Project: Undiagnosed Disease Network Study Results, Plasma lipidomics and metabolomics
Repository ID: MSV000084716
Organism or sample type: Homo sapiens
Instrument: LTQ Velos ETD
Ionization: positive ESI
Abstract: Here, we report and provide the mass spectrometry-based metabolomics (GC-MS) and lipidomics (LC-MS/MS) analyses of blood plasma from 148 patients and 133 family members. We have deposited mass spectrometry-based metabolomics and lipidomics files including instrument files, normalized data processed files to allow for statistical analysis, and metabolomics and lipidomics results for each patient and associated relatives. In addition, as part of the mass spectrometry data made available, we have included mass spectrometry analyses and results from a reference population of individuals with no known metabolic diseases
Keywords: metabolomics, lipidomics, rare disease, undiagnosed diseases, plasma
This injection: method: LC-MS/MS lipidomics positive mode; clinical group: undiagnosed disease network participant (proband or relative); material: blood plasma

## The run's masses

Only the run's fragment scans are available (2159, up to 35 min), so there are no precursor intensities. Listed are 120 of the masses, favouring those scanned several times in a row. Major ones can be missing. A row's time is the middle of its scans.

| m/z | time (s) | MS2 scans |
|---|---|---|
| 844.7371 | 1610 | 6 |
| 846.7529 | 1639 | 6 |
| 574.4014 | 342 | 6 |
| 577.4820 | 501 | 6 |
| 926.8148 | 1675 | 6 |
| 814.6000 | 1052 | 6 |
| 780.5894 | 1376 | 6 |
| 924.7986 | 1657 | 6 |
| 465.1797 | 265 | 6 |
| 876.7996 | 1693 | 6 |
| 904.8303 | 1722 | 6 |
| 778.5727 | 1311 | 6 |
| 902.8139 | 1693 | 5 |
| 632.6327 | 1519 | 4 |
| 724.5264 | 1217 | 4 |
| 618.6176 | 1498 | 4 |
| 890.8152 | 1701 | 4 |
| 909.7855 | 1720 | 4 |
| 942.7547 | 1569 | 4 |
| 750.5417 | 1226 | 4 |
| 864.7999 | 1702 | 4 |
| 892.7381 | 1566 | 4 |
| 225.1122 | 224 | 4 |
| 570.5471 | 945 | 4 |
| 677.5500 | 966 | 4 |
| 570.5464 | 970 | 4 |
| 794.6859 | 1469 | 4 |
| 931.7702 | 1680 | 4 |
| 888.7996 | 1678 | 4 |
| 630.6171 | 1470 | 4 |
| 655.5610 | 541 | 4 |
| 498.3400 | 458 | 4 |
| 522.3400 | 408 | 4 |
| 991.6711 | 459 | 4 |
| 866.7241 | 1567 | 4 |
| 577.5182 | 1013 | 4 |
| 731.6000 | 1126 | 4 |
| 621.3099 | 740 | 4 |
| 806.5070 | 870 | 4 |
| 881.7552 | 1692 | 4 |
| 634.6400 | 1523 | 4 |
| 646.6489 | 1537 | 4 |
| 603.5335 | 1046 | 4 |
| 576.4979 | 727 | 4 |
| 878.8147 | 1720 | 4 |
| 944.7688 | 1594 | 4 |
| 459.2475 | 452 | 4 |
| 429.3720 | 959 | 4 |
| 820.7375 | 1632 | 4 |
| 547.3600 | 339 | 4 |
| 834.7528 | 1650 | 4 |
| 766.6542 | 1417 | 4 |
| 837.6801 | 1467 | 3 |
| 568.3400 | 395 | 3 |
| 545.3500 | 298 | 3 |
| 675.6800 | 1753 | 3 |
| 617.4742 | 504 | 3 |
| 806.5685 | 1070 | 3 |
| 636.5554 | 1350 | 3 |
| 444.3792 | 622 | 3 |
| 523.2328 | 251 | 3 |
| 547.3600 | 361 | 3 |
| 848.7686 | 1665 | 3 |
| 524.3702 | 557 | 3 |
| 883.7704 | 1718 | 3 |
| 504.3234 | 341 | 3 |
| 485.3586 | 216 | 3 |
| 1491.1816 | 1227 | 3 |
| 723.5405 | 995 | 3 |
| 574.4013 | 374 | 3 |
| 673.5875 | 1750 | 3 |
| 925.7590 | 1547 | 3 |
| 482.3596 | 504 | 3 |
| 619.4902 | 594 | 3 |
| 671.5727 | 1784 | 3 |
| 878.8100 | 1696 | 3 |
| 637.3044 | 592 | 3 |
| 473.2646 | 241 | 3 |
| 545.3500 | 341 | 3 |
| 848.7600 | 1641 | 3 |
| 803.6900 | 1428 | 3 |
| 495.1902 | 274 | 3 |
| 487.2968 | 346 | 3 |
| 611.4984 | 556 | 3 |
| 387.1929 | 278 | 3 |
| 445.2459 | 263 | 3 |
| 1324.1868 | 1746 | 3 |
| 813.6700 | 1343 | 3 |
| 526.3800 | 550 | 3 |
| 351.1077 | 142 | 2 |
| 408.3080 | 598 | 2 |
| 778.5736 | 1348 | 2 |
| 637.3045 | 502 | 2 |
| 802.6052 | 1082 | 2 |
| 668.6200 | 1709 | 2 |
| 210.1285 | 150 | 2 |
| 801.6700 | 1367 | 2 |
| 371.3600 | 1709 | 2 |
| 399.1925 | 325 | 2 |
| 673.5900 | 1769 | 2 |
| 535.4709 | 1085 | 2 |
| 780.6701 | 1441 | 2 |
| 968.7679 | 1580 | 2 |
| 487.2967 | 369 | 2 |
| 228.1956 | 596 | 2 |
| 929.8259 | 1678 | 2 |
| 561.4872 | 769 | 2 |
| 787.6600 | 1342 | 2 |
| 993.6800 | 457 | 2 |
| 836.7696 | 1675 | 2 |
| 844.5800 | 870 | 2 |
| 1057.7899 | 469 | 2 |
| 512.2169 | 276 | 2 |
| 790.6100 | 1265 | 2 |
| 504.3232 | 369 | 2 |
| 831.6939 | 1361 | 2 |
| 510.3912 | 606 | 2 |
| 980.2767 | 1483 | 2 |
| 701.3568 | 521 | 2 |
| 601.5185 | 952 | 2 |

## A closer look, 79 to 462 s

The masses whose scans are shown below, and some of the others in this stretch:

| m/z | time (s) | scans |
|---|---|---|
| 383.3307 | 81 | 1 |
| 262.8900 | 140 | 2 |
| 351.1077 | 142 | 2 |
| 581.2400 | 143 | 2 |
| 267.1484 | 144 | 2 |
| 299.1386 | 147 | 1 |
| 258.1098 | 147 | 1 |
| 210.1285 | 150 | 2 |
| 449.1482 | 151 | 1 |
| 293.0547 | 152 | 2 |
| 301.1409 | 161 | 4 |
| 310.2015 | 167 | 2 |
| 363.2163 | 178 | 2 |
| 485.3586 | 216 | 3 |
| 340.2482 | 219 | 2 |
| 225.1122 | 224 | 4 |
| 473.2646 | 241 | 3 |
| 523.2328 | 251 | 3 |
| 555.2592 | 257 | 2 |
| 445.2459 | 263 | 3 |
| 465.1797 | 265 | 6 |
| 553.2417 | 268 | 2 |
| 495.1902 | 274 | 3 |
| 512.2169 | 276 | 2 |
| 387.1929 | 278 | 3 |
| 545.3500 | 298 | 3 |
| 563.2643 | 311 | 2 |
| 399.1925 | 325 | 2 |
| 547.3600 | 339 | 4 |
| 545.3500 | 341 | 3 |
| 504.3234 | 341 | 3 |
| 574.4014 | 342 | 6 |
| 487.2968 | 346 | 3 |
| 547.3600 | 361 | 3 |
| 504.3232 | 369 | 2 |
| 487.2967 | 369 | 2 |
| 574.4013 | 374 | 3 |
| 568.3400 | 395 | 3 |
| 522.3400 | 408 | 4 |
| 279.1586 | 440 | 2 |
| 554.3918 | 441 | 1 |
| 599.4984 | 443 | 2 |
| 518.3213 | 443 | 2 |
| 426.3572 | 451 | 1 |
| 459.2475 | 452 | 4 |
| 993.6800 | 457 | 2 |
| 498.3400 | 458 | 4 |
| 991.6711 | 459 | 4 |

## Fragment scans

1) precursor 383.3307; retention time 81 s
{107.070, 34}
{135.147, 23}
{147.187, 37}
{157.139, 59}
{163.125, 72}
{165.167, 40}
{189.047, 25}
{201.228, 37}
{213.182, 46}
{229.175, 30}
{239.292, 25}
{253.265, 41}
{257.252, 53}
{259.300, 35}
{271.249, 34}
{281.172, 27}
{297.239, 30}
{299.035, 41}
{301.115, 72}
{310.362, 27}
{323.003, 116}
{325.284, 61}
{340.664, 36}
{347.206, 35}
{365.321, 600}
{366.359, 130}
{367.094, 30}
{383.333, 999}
Precursor loses H2O to 365.321. Formula candidates: C27H43O+, score 0.37. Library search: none.

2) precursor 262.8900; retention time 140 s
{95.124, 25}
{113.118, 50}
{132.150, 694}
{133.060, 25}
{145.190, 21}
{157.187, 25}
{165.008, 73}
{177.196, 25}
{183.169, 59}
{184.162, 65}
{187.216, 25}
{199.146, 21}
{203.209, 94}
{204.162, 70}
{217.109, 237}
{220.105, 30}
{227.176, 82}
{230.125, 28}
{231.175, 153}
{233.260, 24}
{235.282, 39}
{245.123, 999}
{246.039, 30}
Reads as inorganic or metal-containing ion. This scan alone may not settle the call. Estimated probability 0.78.

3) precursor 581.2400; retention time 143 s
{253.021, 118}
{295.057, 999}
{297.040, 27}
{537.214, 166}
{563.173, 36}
Tentative composition C33H33N4O6+. This scan alone may not settle the call.

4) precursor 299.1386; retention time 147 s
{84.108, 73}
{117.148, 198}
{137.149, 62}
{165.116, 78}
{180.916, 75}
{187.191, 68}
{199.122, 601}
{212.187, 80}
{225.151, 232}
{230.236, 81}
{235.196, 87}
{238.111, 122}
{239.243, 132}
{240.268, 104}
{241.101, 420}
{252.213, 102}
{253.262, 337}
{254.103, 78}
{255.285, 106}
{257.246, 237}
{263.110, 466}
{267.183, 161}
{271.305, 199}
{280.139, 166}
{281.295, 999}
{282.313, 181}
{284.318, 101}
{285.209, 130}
Tentative composition C17H19N2O3+. This scan alone may not settle the call. Much of the strong signal is not assigned to this ion.

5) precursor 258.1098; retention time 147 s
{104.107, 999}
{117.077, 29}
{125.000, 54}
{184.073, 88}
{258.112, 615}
Small ions: 104.107 C5H14NO+. Possible markers: 104.107 (choline). Formula candidates: C8H21NO6P+, score 0.44; C10H21KNO4+, score 0.24. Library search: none.

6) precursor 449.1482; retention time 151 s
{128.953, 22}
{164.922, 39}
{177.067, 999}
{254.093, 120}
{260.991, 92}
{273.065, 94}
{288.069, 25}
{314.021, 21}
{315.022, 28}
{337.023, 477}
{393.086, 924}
Precursor loses C4H8 to 393.086. No formula scored well. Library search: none.

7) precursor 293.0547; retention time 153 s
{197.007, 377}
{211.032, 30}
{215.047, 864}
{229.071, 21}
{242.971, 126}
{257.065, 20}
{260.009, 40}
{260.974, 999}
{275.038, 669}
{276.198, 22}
Reads as inorganic or metal-containing ion. This scan alone may not settle the call. Estimated probability 0.78.

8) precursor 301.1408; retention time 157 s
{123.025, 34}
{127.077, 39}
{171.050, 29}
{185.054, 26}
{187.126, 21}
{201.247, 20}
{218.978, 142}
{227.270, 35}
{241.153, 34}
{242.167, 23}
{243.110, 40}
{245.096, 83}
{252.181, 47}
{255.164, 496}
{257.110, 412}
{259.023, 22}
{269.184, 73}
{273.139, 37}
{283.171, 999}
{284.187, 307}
Tentative composition C16H22NaO4+. This scan alone may not settle the call. Much of the strong signal is not assigned to this ion.

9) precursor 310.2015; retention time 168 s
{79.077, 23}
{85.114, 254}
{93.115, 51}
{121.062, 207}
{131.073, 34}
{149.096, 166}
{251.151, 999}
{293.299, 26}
Tentative composition C17H28NO4+. This scan alone may not settle the call. Estimated probability 0.73.
Annotated peaks: 149.096 C10H13O+; 251.151 C14H21NO3+•

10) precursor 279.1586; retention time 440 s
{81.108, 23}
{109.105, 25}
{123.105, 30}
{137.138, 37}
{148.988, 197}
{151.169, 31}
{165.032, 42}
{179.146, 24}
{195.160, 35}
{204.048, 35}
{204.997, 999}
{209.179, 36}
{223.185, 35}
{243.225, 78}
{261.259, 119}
Ion formula C16H23O4+; adduct and structure open. This scan alone may not settle the call. Much of the strong signal is not assigned to this ion.

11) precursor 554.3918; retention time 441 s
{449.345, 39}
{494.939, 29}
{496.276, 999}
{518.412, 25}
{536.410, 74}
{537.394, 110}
Tentative composition C26H57N3O7P+. This scan alone may not settle the call. Much of the strong signal is not assigned to this ion.

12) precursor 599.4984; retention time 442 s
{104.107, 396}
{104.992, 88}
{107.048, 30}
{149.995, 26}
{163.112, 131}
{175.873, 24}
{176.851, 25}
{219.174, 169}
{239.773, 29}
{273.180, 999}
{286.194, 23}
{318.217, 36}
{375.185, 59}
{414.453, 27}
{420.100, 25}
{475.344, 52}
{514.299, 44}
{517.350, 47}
Formula candidates: C34H67N2O6+, score 0.62. Assuming C34H67N2O6+: assigned ions: 273.180 C13H25N2O4+, 219.174 C15H23O+, 163.112 C11H15O+, 104.107 C5H14NO+. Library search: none.

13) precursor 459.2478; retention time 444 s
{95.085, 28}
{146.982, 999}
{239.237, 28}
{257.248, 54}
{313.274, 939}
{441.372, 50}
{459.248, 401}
[M+Na]+ of C21H41O7P; a weak lead is C=COP(=O)(O)OCC(O)COC(=O)CCCCCCCCCCCCCCC or something close to it. Estimated probability 0.50. Likely class: Glycerophospholipids.
Possible structures for C21H41O7P [M+Na]+ (probability): C=COP(=O)(O)OCC(O)COC(=O)CCCCCCCCCCCCCCC 25%; CCCCCCCCCCCCCCCC(=O)OCC(O)COP1(=O)OCCO1 (in silico) 10%; not listed 65%
Annotated peaks: 146.982 C2H5NaO4P+; 257.248 C16H33O2+; 313.274 C19H37O3+; 459.248 C21H41NaO7P+ precursor

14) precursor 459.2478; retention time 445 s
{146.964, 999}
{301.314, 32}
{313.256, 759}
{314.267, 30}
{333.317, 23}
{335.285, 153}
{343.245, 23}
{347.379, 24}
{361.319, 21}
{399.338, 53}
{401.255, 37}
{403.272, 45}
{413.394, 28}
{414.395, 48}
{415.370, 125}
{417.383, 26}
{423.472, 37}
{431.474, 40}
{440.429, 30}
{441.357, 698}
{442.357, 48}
Tentative composition C21H41NaO7P+. This scan alone may not settle the call. Much of the strong signal is not assigned to this ion.

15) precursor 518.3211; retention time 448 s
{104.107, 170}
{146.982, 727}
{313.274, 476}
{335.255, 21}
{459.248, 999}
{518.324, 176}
Tentatively the lipid LPC 16:0 (C24H50NO7P, [M+Na]+). Estimated probability 0.64.
Annotated peaks: 104.107 C5H14NO+; 146.982 C2H5NaO4P+; 313.274 C19H37O3+; 459.248 C21H41NaO7P+ (loss of C3H9N); 518.324 C24H50NNaO7P+ precursor

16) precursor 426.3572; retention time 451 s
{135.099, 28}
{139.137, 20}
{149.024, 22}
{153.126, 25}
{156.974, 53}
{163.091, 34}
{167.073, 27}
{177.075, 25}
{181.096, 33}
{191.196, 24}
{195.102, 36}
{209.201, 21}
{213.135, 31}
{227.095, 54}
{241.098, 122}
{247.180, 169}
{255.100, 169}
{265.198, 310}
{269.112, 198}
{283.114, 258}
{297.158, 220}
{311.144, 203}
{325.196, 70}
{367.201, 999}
Ion formula C25H48NO4+; adduct and structure open. This scan alone may not settle the call. Much of the strong signal is not assigned to this ion.

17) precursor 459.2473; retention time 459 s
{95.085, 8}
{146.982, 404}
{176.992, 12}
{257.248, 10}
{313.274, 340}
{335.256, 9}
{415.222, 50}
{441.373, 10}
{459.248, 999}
[M+Na]+ of C21H41O7P; a weak lead is C=COP(=O)(O)OCC(O)COC(=O)CCCCCCCCCCCCCCC or something close to it. Estimated probability 0.51. Likely class: Glycerophospholipids.
Possible structures for C21H41O7P [M+Na]+ (probability): C=COP(=O)(O)OCC(O)COC(=O)CCCCCCCCCCCCCCC 25%; CCCCCCCCCCCCCCCC(=O)OCC(O)COP1(=O)OCCO1 (in silico) 10%; not listed 65%
Annotated peaks: 146.982 C2H5NaO4P+; 313.274 C19H37O3+; 415.222 C19H37NaO6P+ (loss of C2H4O); 459.248 C21H41NaO7P+ precursor

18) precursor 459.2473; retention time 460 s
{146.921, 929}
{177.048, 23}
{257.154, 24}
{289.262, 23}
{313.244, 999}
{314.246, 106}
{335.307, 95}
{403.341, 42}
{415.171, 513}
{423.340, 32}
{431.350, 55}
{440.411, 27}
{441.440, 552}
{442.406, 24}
Tentative composition C21H41NaO7P+. This scan alone may not settle the call.

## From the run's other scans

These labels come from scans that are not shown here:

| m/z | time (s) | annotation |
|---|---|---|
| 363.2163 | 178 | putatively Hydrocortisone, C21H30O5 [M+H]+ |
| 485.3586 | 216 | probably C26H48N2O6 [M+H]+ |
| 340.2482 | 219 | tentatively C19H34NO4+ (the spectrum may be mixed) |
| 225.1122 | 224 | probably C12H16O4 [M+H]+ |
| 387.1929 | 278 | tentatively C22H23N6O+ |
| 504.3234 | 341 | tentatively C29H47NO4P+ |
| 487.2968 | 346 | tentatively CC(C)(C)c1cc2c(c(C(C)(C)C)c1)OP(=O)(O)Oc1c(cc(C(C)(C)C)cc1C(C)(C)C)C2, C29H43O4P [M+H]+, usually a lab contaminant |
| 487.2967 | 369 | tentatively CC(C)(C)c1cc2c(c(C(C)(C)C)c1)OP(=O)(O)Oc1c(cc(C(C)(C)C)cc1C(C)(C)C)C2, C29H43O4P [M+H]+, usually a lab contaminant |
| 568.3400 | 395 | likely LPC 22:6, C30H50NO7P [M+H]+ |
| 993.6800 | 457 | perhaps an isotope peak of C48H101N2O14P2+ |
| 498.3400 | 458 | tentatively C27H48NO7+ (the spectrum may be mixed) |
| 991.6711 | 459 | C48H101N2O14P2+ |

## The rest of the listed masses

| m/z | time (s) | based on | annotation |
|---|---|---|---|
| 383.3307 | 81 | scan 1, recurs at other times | unknown (perhaps background, or a peak's tail) |
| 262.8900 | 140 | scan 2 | probably an inorganic or metal-containing ion |
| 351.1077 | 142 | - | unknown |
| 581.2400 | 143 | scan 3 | tentatively C33H33N4O6+ |
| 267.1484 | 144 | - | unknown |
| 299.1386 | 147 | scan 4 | tentatively C17H19N2O3+ (the spectrum may be mixed) |
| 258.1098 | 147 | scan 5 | unknown |
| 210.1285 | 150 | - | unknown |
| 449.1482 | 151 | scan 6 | unknown |
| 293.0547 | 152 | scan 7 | probably an inorganic or metal-containing ion |
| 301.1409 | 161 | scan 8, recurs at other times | tentatively C16H22NaO4+ (the spectrum may be mixed) (perhaps background, or a peak's tail) |
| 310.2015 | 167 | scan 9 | tentatively C17H28NO4+ |
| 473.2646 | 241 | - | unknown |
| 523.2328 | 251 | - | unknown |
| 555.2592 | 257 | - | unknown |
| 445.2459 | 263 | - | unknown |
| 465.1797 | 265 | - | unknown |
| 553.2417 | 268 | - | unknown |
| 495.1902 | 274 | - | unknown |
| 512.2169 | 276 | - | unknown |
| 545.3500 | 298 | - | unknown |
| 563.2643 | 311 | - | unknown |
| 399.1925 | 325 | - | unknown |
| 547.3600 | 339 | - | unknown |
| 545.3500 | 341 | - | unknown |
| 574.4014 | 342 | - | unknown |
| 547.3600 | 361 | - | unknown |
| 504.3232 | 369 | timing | probably [M+NH4]+ of the molecule that gives 487.2967 (C29H43O4P), usually a lab contaminant |
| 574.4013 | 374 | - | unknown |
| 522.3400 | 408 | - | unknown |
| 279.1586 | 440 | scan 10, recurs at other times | probably C16H23O4+ (the spectrum may be mixed) (perhaps background, or a peak's tail) |
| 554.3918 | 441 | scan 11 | tentatively C26H57N3O7P+ (the spectrum may be mixed) |
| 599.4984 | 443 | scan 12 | unknown |
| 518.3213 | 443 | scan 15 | tentatively LPC 16:0, C24H50NO7P [M+Na]+ |
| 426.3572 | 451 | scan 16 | probably C25H48NO4+ (the spectrum may be mixed) |
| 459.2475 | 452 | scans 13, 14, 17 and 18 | tentatively C=COP(=O)(O)OCC(O)COC(=O)CCCCCCCCCCCCCCC or an isomer, C21H41O7P [M+Na]+ |

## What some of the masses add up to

- At 369 s, 2 masses probably come from one molecule, tentatively CC(C)(C)c1cc2c(c(C(C)(C)C)c1)OP(=O)(O)Oc1c(cc(C(C)(C)C)cc1C(C)(C)C)C2 (C29H43O4P), usually a lab contaminant: 487.2967 [M+H]+ and 504.3232 [M+NH4]+.